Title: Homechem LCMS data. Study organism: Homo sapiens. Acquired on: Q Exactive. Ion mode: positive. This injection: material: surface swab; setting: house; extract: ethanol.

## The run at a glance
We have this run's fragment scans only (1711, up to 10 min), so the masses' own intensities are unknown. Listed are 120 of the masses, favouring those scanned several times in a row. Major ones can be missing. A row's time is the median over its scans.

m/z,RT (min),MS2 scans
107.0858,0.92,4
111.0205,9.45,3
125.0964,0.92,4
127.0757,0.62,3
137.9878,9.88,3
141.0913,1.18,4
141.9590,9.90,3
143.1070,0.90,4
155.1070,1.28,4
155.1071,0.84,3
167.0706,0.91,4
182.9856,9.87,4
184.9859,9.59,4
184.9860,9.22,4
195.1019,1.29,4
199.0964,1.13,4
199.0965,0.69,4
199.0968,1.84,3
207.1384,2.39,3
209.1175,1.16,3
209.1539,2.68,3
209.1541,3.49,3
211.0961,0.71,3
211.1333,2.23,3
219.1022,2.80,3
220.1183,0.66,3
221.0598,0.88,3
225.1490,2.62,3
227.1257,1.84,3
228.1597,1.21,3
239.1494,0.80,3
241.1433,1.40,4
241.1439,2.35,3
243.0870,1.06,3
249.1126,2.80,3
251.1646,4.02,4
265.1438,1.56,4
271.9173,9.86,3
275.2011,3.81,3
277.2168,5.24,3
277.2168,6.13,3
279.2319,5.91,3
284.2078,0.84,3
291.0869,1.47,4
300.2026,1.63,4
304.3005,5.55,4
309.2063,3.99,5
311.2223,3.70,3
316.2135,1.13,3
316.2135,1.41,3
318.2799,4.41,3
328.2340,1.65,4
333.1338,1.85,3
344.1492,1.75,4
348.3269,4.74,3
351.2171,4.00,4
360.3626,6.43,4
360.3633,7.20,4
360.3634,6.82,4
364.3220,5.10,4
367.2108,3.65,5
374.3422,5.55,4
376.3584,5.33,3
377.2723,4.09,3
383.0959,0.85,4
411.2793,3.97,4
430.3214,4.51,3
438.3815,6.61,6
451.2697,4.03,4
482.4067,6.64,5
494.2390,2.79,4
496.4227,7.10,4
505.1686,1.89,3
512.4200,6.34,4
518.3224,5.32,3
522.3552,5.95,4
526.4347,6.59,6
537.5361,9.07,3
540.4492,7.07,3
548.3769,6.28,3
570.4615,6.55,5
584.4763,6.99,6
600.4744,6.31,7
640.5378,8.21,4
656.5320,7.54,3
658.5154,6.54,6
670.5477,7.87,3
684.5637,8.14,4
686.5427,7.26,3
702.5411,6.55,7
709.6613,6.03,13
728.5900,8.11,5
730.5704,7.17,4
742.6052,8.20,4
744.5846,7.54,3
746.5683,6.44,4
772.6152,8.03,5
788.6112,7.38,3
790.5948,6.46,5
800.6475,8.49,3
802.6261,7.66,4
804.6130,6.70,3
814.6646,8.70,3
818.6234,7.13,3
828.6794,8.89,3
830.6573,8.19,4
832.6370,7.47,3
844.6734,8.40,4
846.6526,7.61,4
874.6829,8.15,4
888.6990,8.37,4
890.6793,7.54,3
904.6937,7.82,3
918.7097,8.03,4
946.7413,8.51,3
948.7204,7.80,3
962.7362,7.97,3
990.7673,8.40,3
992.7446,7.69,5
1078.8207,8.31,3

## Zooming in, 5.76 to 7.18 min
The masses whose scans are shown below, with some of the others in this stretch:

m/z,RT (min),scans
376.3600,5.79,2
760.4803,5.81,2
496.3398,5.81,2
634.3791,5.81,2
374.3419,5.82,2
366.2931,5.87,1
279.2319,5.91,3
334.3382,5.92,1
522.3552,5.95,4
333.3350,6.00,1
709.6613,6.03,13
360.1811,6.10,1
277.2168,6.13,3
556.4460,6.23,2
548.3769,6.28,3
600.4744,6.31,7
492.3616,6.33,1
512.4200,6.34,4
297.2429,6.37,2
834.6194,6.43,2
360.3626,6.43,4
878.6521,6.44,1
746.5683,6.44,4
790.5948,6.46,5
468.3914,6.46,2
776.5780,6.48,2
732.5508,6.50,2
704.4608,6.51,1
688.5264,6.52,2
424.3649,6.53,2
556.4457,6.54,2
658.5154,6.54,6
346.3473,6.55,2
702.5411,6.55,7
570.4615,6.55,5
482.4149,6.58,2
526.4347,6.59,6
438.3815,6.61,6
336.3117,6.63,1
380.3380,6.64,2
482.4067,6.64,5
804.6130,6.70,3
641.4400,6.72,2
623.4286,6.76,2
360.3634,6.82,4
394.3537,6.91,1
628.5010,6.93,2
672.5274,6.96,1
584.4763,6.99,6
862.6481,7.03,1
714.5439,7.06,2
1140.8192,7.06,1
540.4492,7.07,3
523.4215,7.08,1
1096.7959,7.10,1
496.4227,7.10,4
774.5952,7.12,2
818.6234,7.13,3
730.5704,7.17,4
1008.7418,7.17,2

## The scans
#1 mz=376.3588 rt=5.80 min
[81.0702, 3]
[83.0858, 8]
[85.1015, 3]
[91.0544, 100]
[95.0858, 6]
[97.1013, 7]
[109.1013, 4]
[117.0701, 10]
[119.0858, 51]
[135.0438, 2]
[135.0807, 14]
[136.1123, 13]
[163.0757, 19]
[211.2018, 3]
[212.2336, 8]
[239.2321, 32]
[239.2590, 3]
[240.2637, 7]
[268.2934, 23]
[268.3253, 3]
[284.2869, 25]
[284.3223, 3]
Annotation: The ion is C25H46NO+. Class: Benzene and substituted derivatives. A better scan would help confirm this.
Annotated peaks:
83.0858 C6H11+
91.0544 C7H7+
95.0858 C7H11+
97.1013 C7H13+
117.0701 C9H9+
119.0858 C9H11+
135.0807 C9H11O+
136.1123 C9H14N+
Chance of each structure for C25H46NO [M]+:
[2-(1-hydroxyethyl)phenyl]methyl-dimethyl-tetradecylazanium, CCCCCCCCCCCCCC[N+](C)(C)Cc1ccccc1C(C)O 11%
not listed 89%

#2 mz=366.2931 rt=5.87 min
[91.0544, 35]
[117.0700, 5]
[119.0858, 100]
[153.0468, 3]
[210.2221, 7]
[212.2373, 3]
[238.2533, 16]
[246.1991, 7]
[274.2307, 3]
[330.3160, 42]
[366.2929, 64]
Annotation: Likely formula C23H40ClN ([M+H]+, ion C23H41ClN+). Class: Benzene and substituted derivatives.
Annotated peaks:
91.0544 C7H7+
117.0700 C9H9+
119.0858 C9H11+
210.2221 C14H28N+
238.2533 C16H32N+
246.1991 C14H29ClN+
330.3160 C23H40N+
366.2929 C23H41ClN+ (precursor)

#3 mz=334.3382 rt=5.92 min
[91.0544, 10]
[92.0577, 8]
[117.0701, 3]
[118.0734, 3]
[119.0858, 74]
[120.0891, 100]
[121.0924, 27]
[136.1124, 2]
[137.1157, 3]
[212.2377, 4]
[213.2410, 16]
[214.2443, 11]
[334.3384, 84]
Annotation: Low-mass fragments fit 119.0858 C9H11+, 91.0544 C7H7+. Formula: undetermined. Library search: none.

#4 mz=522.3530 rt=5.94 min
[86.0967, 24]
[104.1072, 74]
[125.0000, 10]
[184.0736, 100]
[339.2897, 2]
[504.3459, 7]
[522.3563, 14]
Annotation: Low-mass fragments fit 104.1072 C5H14NO+, 86.0967 C5H12N+. Possible markers: 104.1072 (choline). Tentative formulas, best first: C26H49N3NaO6+, score 0.12. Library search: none.

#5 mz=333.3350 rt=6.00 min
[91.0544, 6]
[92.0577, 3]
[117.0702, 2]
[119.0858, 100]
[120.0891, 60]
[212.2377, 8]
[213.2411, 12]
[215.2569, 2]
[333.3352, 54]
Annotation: Tentatively dodecyl-[(4-ethylphenyl)methyl]-dimethylazanium, CCCCCCCCCCCC[N+](C)(C)Cc1ccc(CC)cc1 or a related isomer (C23H42N, [M]+). Class: Benzene and substituted derivatives. The selected precursor is its M+1 isotope peak.

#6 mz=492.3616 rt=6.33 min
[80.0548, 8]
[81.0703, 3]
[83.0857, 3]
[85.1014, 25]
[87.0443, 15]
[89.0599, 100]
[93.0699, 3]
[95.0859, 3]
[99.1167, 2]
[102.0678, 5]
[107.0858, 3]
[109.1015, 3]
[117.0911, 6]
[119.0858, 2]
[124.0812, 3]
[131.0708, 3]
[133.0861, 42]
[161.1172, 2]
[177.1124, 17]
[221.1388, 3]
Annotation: Low-mass fragments fit 133.0861 C6H13O3+, 117.0911 C6H13O2+, 89.0599 C4H9O2+, 87.0443 C4H7O2+, 85.1014 C6H13+. Possible markers: 133.0861 (polyethylene glycol unit), 89.0599 (polyethylene glycol unit). Formula: undetermined. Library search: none.

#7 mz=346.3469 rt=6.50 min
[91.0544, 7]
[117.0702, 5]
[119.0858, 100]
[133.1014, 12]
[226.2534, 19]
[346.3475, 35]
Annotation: Likely formula C24H44N ([M]+, ion C24H44N+).
Annotated peaks:
91.0544 C7H7+
117.0702 C9H9+
119.0858 C9H11+
133.1014 C10H13+
226.2534 C15H32N+
346.3475 C24H44N+ (precursor)
Chance of each structure for C24H44N [M]+:
CCCCCCCCCCCCC[N+](C)(C)Cc1ccc(CC)cc1 (in silico) 16%
not listed 84%

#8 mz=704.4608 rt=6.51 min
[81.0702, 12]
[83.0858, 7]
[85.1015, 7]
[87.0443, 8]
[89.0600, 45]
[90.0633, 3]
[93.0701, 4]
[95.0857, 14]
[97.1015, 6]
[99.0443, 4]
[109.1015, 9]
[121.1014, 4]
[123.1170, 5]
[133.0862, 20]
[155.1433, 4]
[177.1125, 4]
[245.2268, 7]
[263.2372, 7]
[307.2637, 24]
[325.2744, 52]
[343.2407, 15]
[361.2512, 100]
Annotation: Low-mass fragments fit 133.0862 C6H13O3+, 123.1170 C9H15+, 109.1015 C8H13+, 97.1015 C7H13+, 95.0857 C7H11+, 89.0600 C4H9O2+, 87.0443 C4H7O2+, 85.1015 C6H13+, 83.0858 C6H11+, 81.0702 C6H9+. Possible markers: 133.0862 (polyethylene glycol unit), 89.0600 (polyethylene glycol unit). Formula: undetermined. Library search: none.

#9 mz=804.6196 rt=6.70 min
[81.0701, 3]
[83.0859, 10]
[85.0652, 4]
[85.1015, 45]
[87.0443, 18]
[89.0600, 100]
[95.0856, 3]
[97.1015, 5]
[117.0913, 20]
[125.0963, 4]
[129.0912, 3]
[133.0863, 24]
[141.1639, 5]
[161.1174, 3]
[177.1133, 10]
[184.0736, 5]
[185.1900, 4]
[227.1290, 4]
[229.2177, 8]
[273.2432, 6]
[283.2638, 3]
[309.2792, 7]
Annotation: Low-mass fragments fit 133.0863 C6H13O3+, 117.0913 C6H13O2+, 89.0600 C4H9O2+, 87.0443 C4H7O2+, 85.1015 C6H13+, 83.0859 C6H11+. Possible markers: 133.0863 (polyethylene glycol unit), 89.0600 (polyethylene glycol unit). Formula: undetermined. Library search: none.

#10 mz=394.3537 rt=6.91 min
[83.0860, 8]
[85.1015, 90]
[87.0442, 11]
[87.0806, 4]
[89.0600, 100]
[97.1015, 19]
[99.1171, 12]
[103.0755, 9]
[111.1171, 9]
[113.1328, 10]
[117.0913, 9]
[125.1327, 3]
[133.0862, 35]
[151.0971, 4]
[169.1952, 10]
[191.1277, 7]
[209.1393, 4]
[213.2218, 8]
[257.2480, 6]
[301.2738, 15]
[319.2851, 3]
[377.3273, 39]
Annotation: Likely formula C21H44O5 ([M+NH4]+, ion C21H48NO5+). Class: Organooxygen compounds.
Annotated peaks:
83.0860 C6H11+
85.1015 C6H13+
87.0442 C4H7O2+
87.0806 C5H11O+
97.1015 C7H13+
99.1171 C7H15+
103.0755 C5H11O2+
111.1171 C8H15+
113.1328 C8H17+
117.0913 C6H13O2+
151.0971 C6H15O4+
169.1952 C12H25+
191.1277 C9H19O4+
209.1393 C9H21O5+
213.2218 C14H29O+
301.2738 C18H37O3+
377.3273 C21H45O5+
Chance of each structure for C21H44O5 [M+NH4]+:
2-[2-[2-(2-tridecoxyethoxy)ethoxy]ethoxy]ethanol, CCCCCCCCCCCCCOCCOCCOCCOCCO 27%
CCCCCCCCCCCCOCCCOCCOCCOCCO (in silico) 4%
not listed 69%

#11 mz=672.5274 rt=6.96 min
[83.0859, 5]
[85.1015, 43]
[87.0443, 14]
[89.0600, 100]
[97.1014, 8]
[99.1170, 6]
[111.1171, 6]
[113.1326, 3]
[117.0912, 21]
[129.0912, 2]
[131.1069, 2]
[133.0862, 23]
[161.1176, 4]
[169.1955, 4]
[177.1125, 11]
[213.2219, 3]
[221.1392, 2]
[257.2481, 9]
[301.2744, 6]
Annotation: Likely formula C34H70O11 ([M+NH4]+, ion C34H74NO11+). Class: Organooxygen compounds.
Annotated peaks:
83.0859 C6H11+
85.1015 C6H13+
87.0443 C4H7O2+
89.0600 C4H9O2+
97.1014 C7H13+
99.1170 C7H15+
111.1171 C8H15+
117.0912 C6H13O2+
133.0862 C6H13O3+
161.1176 C8H17O3+
177.1125 C8H17O4+
257.2481 C16H33O2+
301.2744 C18H37O3+

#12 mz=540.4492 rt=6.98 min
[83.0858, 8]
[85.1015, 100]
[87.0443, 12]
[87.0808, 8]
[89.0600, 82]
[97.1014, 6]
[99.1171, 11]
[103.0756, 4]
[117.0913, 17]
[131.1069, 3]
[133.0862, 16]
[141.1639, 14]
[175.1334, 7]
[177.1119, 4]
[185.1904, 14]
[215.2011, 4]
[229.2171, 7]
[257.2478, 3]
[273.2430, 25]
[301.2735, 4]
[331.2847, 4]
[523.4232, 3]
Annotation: Likely formula C28H58O8 ([M+NH4]+, ion C28H62NO8+). Class: Organooxygen compounds.
Annotated peaks:
83.0858 C6H11+
85.1015 C6H13+
87.0443 C4H7O2+
87.0808 C5H11O+
97.1014 C7H13+
99.1171 C7H15+
103.0756 C5H11O2+
117.0913 C6H13O2+
141.1639 C10H21+
175.1334 C9H19O3+
185.1904 C12H25O+
215.2011 C13H27O2+
229.2171 C14H29O2+
273.2430 C16H33O3+

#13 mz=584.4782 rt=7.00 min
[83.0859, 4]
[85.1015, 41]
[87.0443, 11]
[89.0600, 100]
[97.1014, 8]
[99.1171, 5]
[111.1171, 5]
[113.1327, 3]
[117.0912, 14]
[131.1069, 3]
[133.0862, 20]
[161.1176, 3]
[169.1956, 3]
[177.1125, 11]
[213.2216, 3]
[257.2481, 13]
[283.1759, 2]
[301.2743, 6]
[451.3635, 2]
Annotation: Low-mass fragments fit 133.0862 C6H13O3+, 117.0912 C6H13O2+, 111.1171 C8H15+, 97.1014 C7H13+, 89.0600 C4H9O2+, 87.0443 C4H7O2+, 85.1015 C6H13+. Possible markers: 133.0862 (polyethylene glycol unit), 89.0600 (polyethylene glycol unit). Formula: undetermined. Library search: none.

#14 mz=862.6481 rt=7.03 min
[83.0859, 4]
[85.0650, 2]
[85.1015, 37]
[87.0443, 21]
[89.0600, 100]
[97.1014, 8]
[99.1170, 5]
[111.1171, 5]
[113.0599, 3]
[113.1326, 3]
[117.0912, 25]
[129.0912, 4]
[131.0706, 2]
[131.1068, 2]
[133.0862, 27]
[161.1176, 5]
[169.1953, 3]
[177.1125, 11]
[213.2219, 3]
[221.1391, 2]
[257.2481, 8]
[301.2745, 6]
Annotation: Likely formula C43H88O15 ([M+NH4]+, ion C43H92NO15+).
Annotated peaks:
85.1015 C6H13+
87.0443 C4H7O2+
89.0600 C4H9O2+
97.1014 C7H13+
99.1170 C7H15+
111.1171 C8H15+
117.0912 C6H13O2+
133.0862 C6H13O3+
161.1176 C8H17O3+
177.1125 C8H17O4+
257.2481 C16H33O2+
301.2745 C18H37O3+

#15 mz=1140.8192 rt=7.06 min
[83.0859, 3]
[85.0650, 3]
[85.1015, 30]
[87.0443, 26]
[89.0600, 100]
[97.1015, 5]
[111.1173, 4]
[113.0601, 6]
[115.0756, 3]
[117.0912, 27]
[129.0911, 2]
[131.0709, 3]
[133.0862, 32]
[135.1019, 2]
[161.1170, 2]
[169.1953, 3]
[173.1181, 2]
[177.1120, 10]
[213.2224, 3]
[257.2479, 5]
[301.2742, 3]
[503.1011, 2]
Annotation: Tentatively Polyethylene glycol cetyl ether, CCCCCCCCCCCCCCCCOCCOCCOCCOCCOCCOCCOCCOCCOCCOCCOCCOCCOCCOCCOCCOCCOCCOCCOCCOCCO or a related isomer (C56H114O21, [M+NH4]+).
Annotated peaks:
85.1015 C6H13+
87.0443 C4H7O2+
89.0600 C4H9O2+
97.1015 C7H13+
113.0601 C6H9O2+
117.0912 C6H13O2+
133.0862 C6H13O3+
177.1120 C8H17O4+
257.2479 C16H33O2+
Chance of each structure for C56H114O21 [M+NH4]+:
Polyethylene glycol cetyl ether, CCCCCCCCCCCCCCCCOCCOCCOCCOCCOCCOCCOCCOCCOCCOCCOCCOCCOCCOCCOCCOCCOCCOCCOCCOCCO 24%
not listed 76%

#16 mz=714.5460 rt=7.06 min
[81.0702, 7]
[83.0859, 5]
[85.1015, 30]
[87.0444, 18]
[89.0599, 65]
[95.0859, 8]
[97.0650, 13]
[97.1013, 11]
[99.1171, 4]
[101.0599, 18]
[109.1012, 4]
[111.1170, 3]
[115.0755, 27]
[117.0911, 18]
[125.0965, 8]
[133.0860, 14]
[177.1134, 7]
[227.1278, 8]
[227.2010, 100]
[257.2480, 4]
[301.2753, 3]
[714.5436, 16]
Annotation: Low-mass fragments fit 133.0860 C6H13O3+, 125.0965 C8H13O+, 117.0911 C6H13O2+, 115.0755 C6H11O2+, 101.0599 C5H9O2+, 97.1013 C7H13+, 97.0650 C6H9O+, 95.0859 C7H11+, 89.0599 C4H9O2+, 87.0444 C4H7O2+, 85.1015 C6H13+, 83.0859 C6H11+, 81.0702 C6H9+. Possible markers: 89.0599 (polyethylene glycol unit). Formula: undetermined. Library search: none.

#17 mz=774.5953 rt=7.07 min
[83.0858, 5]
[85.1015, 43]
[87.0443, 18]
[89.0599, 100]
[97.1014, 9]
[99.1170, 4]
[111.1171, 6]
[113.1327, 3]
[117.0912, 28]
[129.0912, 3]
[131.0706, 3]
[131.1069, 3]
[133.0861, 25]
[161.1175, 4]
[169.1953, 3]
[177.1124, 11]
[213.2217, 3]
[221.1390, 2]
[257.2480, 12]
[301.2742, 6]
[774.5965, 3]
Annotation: Likely formula C39H80O13 ([M+NH4]+, ion C39H84NO13+).
Annotated peaks:
83.0858 C6H11+
85.1015 C6H13+
87.0443 C4H7O2+
89.0599 C4H9O2+
97.1014 C7H13+
99.1170 C7H15+
111.1171 C8H15+
117.0912 C6H13O2+
133.0861 C6H13O3+
161.1175 C8H17O3+
177.1124 C8H17O4+
257.2480 C16H33O2+
301.2742 C18H37O3+
774.5965 C39H84NO13+ (precursor)
Chance of each structure for C39H80O13 [M+NH4]+:
CCCCCCCCCCCCCCCOCCOCCOCCOCCOCCOCCOCCOCCOCCOCCOCCOCCO 49%
not listed 51%

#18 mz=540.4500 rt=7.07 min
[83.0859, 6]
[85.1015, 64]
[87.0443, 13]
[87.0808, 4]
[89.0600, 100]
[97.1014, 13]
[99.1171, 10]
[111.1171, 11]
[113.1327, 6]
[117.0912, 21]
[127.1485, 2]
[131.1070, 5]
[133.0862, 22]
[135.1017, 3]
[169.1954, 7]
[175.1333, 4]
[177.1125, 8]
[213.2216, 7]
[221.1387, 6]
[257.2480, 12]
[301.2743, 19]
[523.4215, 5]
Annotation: Tentatively CCCCCCCCCCCCCCOCCOCCOCCOCCOCCOCCOCCO or a related isomer (C28H58O8, [M+NH4]+). Class: Organooxygen compounds.
Annotated peaks:
83.0859 C6H11+
85.1015 C6H13+
87.0443 C4H7O2+
97.1014 C7H13+
99.1171 C7H15+
111.1171 C8H15+
113.1327 C8H17+
117.0912 C6H13O2+
131.1070 C7H15O2+
169.1954 C12H25+
175.1333 C9H19O3+
213.2216 C14H29O+
257.2480 C16H33O2+
523.4215 C28H59O8+
Chance of each structure for C28H58O8 [M+NH4]+:
CCCCCCCCCCCCCCOCCOCCOCCOCCOCCOCCOCCO 16%
CCCCCCCCCCCCOCC(C)OCC(C)OCCOCCOCCOCCOCCO 6%
not listed 78%

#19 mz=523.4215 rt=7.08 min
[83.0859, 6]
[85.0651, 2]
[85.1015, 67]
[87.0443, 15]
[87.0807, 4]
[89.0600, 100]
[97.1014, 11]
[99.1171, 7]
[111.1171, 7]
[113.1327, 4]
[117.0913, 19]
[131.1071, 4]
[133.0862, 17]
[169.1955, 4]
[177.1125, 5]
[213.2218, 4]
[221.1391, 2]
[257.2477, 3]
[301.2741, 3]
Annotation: Comes out with scan 18, and together they fit one molecule, C28H58O8, as [M+NH4]+ there and [M+H]+ here. Tentatively CCCCCCCCCCCCCCOCCOCCOCCOCCOCCOCCOCCO or a related isomer (C28H58O8, [M+H]+).
Annotated peaks:
83.0859 C6H11+
85.1015 C6H13+
87.0443 C4H7O2+
87.0807 C5H11O+
97.1014 C7H13+
99.1171 C7H15+
111.1171 C8H15+
113.1327 C8H17+
117.0913 C6H13O2+
169.1955 C12H25+
Chance of each structure for C28H58O8 [M+H]+:
CCCCCCCCCCCCCCOCCOCCOCCOCCOCCOCCOCCO 7%
CCCCCCCCCCCCOCC(C)OCC(C)OCCOCCOCCOCCOCCO 5%
not listed 88%

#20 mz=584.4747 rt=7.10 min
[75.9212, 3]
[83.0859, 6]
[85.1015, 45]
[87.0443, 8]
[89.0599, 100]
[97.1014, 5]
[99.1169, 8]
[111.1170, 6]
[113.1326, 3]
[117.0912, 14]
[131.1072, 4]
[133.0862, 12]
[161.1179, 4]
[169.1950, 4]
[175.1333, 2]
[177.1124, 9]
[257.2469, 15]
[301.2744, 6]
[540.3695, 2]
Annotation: Tentatively CCCCCCCCOCCOCCOCCOCCOCCOCCOCCOCCOCCCCCC or a related isomer (C30H62O9, [M+NH4]+). Class: Organooxygen compounds.
Annotated peaks:
83.0859 C6H11+
85.1015 C6H13+
87.0443 C4H7O2+
89.0599 C4H9O2+
97.1014 C7H13+
99.1169 C7H15+
111.1170 C8H15+
117.0912 C6H13O2+
133.0862 C6H13O3+
161.1179 C8H17O3+
177.1124 C8H17O4+
301.2744 C18H37O3+

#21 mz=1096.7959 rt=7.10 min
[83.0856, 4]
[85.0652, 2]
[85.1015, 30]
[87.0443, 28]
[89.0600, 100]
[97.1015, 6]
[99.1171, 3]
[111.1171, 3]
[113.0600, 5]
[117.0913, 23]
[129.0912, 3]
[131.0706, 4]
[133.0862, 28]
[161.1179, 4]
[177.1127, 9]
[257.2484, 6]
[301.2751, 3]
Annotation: Tentatively CCCCCCCCCCCCCCCCOCCOCCOCCOCCOCCOCCOCCOCCOCCOCCOCCOCCOCCOCCOCCOCCOCCOCCOCCO or a related isomer (C54H110O20, [M+NH4]+).
Annotated peaks:
83.0856 C6H11+
85.1015 C6H13+
87.0443 C4H7O2+
89.0600 C4H9O2+
97.1015 C7H13+
113.0600 C6H9O2+
117.0913 C6H13O2+
131.0706 C6H11O3+
133.0862 C6H13O3+
177.1127 C8H17O4+
257.2484 C16H33O2+
Chance of each structure for C54H110O20 [M+NH4]+:
CCCCCCCCCCCCCCCCOCCOCCOCCOCCOCCOCCOCCOCCOCCOCCOCCOCCOCCOCCOCCOCCOCCOCCOCCO 36%
not listed 64%

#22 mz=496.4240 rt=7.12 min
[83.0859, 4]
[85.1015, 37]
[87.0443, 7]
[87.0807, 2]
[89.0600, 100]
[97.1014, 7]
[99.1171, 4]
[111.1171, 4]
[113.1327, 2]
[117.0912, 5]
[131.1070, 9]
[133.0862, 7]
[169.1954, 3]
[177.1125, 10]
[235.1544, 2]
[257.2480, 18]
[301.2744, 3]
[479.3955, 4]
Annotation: Tentatively 3,6,9,12,15,18-Hexaoxadotriacontan-1-ol, CCCCCCCCCCCCCCOCCOCCOCCOCCOCCOCCO or a related isomer (C26H54O7, [M+NH4]+). Class: Organooxygen compounds.
Annotated peaks:
85.1015 C6H13+
87.0443 C4H7O2+
97.1014 C7H13+
99.1171 C7H15+
111.1171 C8H15+
117.0912 C6H13O2+
131.1070 C7H15O2+
257.2480 C16H33O2+
479.3955 C26H55O7+
Chance of each structure for C26H54O7 [M+NH4]+:
3,6,9,12,15,18-Hexaoxadotriacontan-1-ol, CCCCCCCCCCCCCCOCCOCCOCCOCCOCCOCCO 29%
CCCCCCCCCCCCOCCOCCOCCOCCOCC(C)OCC(C)O (in silico) 4%
not listed 67%

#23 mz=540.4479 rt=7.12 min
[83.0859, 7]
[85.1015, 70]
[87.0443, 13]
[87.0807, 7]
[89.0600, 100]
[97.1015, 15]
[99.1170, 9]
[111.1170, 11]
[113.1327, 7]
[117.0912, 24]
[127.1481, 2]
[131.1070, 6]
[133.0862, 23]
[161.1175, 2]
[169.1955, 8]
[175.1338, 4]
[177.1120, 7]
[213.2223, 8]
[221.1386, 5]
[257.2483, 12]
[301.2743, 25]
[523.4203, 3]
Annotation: Tentatively CCCCCCCCCCCCCCOCCOCCOCCOCCOCCOCCOCCO or a related isomer (C28H58O8, [M+NH4]+).
Annotated peaks:
83.0859 C6H11+
85.1015 C6H13+
87.0443 C4H7O2+
87.0807 C5H11O+
97.1015 C7H13+
99.1170 C7H15+
111.1170 C8H15+
113.1327 C8H17+
117.0912 C6H13O2+
131.1070 C7H15O2+
169.1955 C12H25+
175.1338 C9H19O3+
213.2223 C14H29O+
257.2483 C16H33O2+
Chance of each structure for C28H58O8 [M+NH4]+:
CCCCCCCCCCCCCCOCCOCCOCCOCCOCCOCCOCCO 16%
CCCCCCCCCCCCOCC(C)OCC(C)OCCOCCOCCOCCOCCO 6%
not listed 78%

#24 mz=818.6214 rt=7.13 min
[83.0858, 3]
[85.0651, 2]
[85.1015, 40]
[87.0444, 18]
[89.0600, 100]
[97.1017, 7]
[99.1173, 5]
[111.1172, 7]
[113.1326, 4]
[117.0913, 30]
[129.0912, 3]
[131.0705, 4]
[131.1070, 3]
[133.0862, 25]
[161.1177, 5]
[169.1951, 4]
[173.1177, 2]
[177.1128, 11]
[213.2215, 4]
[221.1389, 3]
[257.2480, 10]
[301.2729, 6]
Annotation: Likely formula C41H84O14 ([M+NH4]+, ion C41H88NO14+).
Annotated peaks:
85.1015 C6H13+
87.0444 C4H7O2+
89.0600 C4H9O2+
97.1017 C7H13+
99.1173 C7H15+
111.1172 C8H15+
117.0913 C6H13O2+
133.0862 C6H13O3+
161.1177 C8H17O3+
177.1128 C8H17O4+
257.2480 C16H33O2+
Chance of each structure for C41H84O14 [M+NH4]+:
CCCCCCCCCCCCCCCOCCOCCOCCOCCOCCOCCOCCOCCOCCOCCOCCOCCOCCO 50%
not listed 50%

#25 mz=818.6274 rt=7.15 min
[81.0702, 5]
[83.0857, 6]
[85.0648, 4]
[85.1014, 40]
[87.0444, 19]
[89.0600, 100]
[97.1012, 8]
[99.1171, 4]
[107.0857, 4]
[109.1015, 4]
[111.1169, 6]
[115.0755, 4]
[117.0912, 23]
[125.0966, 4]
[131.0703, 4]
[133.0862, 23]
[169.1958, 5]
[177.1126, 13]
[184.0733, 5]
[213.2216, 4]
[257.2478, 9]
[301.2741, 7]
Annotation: Low-mass fragments fit 133.0862 C6H13O3+, 117.0912 C6H13O2+, 111.1169 C8H15+, 97.1012 C7H13+, 89.0600 C4H9O2+, 87.0444 C4H7O2+, 85.1014 C6H13+, 83.0857 C6H11+, 81.0702 C6H9+. Possible markers: 133.0862 (polyethylene glycol unit), 89.0600 (polyethylene glycol unit). Formula: undetermined. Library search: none.

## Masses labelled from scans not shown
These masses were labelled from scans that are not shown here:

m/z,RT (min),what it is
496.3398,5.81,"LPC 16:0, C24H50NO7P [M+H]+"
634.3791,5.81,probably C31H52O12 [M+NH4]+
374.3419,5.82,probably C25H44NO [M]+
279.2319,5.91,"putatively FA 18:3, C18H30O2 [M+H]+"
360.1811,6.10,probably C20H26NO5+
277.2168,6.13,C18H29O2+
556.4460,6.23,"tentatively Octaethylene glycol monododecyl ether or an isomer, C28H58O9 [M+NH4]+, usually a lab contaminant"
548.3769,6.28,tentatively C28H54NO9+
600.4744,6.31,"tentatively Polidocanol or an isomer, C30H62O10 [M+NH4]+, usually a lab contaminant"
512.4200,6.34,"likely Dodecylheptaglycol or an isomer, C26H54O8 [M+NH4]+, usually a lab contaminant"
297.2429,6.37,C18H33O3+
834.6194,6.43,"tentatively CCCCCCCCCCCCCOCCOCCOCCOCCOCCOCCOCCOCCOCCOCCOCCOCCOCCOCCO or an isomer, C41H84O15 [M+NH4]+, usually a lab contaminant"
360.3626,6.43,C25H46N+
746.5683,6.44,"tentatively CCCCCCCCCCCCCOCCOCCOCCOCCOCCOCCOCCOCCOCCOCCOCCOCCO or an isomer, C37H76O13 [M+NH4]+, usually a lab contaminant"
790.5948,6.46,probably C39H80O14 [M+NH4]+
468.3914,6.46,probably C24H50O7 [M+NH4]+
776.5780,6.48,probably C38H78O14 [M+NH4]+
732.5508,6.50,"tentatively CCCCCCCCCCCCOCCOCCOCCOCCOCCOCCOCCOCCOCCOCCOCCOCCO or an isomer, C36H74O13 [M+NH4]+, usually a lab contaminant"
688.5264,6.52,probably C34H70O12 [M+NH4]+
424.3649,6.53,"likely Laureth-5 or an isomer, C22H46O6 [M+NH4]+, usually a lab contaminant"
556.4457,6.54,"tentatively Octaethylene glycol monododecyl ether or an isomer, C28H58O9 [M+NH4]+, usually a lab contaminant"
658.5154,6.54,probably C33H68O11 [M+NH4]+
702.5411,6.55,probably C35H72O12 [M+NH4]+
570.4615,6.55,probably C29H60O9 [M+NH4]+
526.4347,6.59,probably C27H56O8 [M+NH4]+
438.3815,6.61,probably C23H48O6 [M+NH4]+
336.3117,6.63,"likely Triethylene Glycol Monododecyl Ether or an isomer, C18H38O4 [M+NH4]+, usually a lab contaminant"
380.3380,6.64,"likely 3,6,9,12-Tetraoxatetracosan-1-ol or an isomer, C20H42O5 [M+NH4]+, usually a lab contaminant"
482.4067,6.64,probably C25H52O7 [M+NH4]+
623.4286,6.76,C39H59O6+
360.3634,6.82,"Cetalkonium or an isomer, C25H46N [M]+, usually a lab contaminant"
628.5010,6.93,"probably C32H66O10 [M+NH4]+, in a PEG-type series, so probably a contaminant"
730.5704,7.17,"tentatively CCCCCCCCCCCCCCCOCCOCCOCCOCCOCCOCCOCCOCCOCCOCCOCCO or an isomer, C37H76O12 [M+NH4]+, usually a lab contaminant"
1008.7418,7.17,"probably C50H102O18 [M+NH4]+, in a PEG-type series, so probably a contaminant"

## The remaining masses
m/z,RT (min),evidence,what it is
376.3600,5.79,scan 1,probably C25H46NO+
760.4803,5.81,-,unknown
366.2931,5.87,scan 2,probably C23H40ClN [M+H]+
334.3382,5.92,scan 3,unknown
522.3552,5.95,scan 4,unknown
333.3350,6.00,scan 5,perhaps an isotope peak of C23H42N+
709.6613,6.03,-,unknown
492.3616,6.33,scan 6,unknown
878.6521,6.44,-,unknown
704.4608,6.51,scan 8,unknown
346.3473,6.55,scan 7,probably C24H44N [M]+
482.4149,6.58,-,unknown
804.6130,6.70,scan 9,unknown
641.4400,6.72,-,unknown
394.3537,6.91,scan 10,probably C21H44O5 [M+NH4]+
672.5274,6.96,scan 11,"probably C34H70O11 [M+NH4]+, in a PEG-type series, so probably a contaminant"
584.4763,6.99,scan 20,"tentatively CCCCCCCCOCCOCCOCCOCCOCCOCCOCCOCCOCCCCCC or an isomer, C30H62O9 [M+NH4]+, usually a lab contaminant"
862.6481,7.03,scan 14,"probably C43H88O15 [M+NH4]+, in a PEG-type series, so probably a contaminant"
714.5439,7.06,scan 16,unknown
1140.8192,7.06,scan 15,"tentatively Polyethylene glycol cetyl ether or an isomer, C56H114O21 [M+NH4]+, usually a lab contaminant"
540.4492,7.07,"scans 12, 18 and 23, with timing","probably [M+NH4]+ of the molecule that gives 523.4215 (tentatively CCCCCCCCCCCCCCOCCOCCOCCOCCOCCOCCOCCO or an isomer), usually a lab contaminant"
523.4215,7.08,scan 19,"tentatively CCCCCCCCCCCCCCOCCOCCOCCOCCOCCOCCOCCO or an isomer, C28H58O8 [M+H]+, usually a lab contaminant"
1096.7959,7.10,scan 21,"tentatively CCCCCCCCCCCCCCCCOCCOCCOCCOCCOCCOCCOCCOCCOCCOCCOCCOCCOCCOCCOCCOCCOCCOCCOCCO or an isomer, C54H110O20 [M+NH4]+, usually a lab contaminant"
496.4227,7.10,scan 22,"tentatively 3,6,9,12,15,18-Hexaoxadotriacontan-1-ol or an isomer, C26H54O7 [M+NH4]+, usually a lab contaminant"
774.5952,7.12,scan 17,"probably C39H80O13 [M+NH4]+, in a PEG-type series, so probably a contaminant"
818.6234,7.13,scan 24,"probably C41H84O14 [M+NH4]+, in a PEG-type series, so probably a contaminant"

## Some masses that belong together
- At 7.08 min, 2 masses probably come from one molecule, tentatively CCCCCCCCCCCCCCOCCOCCOCCOCCOCCOCCOCCO or an isomer (C28H58O8), usually a lab contaminant: 523.4215 [M+H]+ and 540.4492 [M+NH4]+.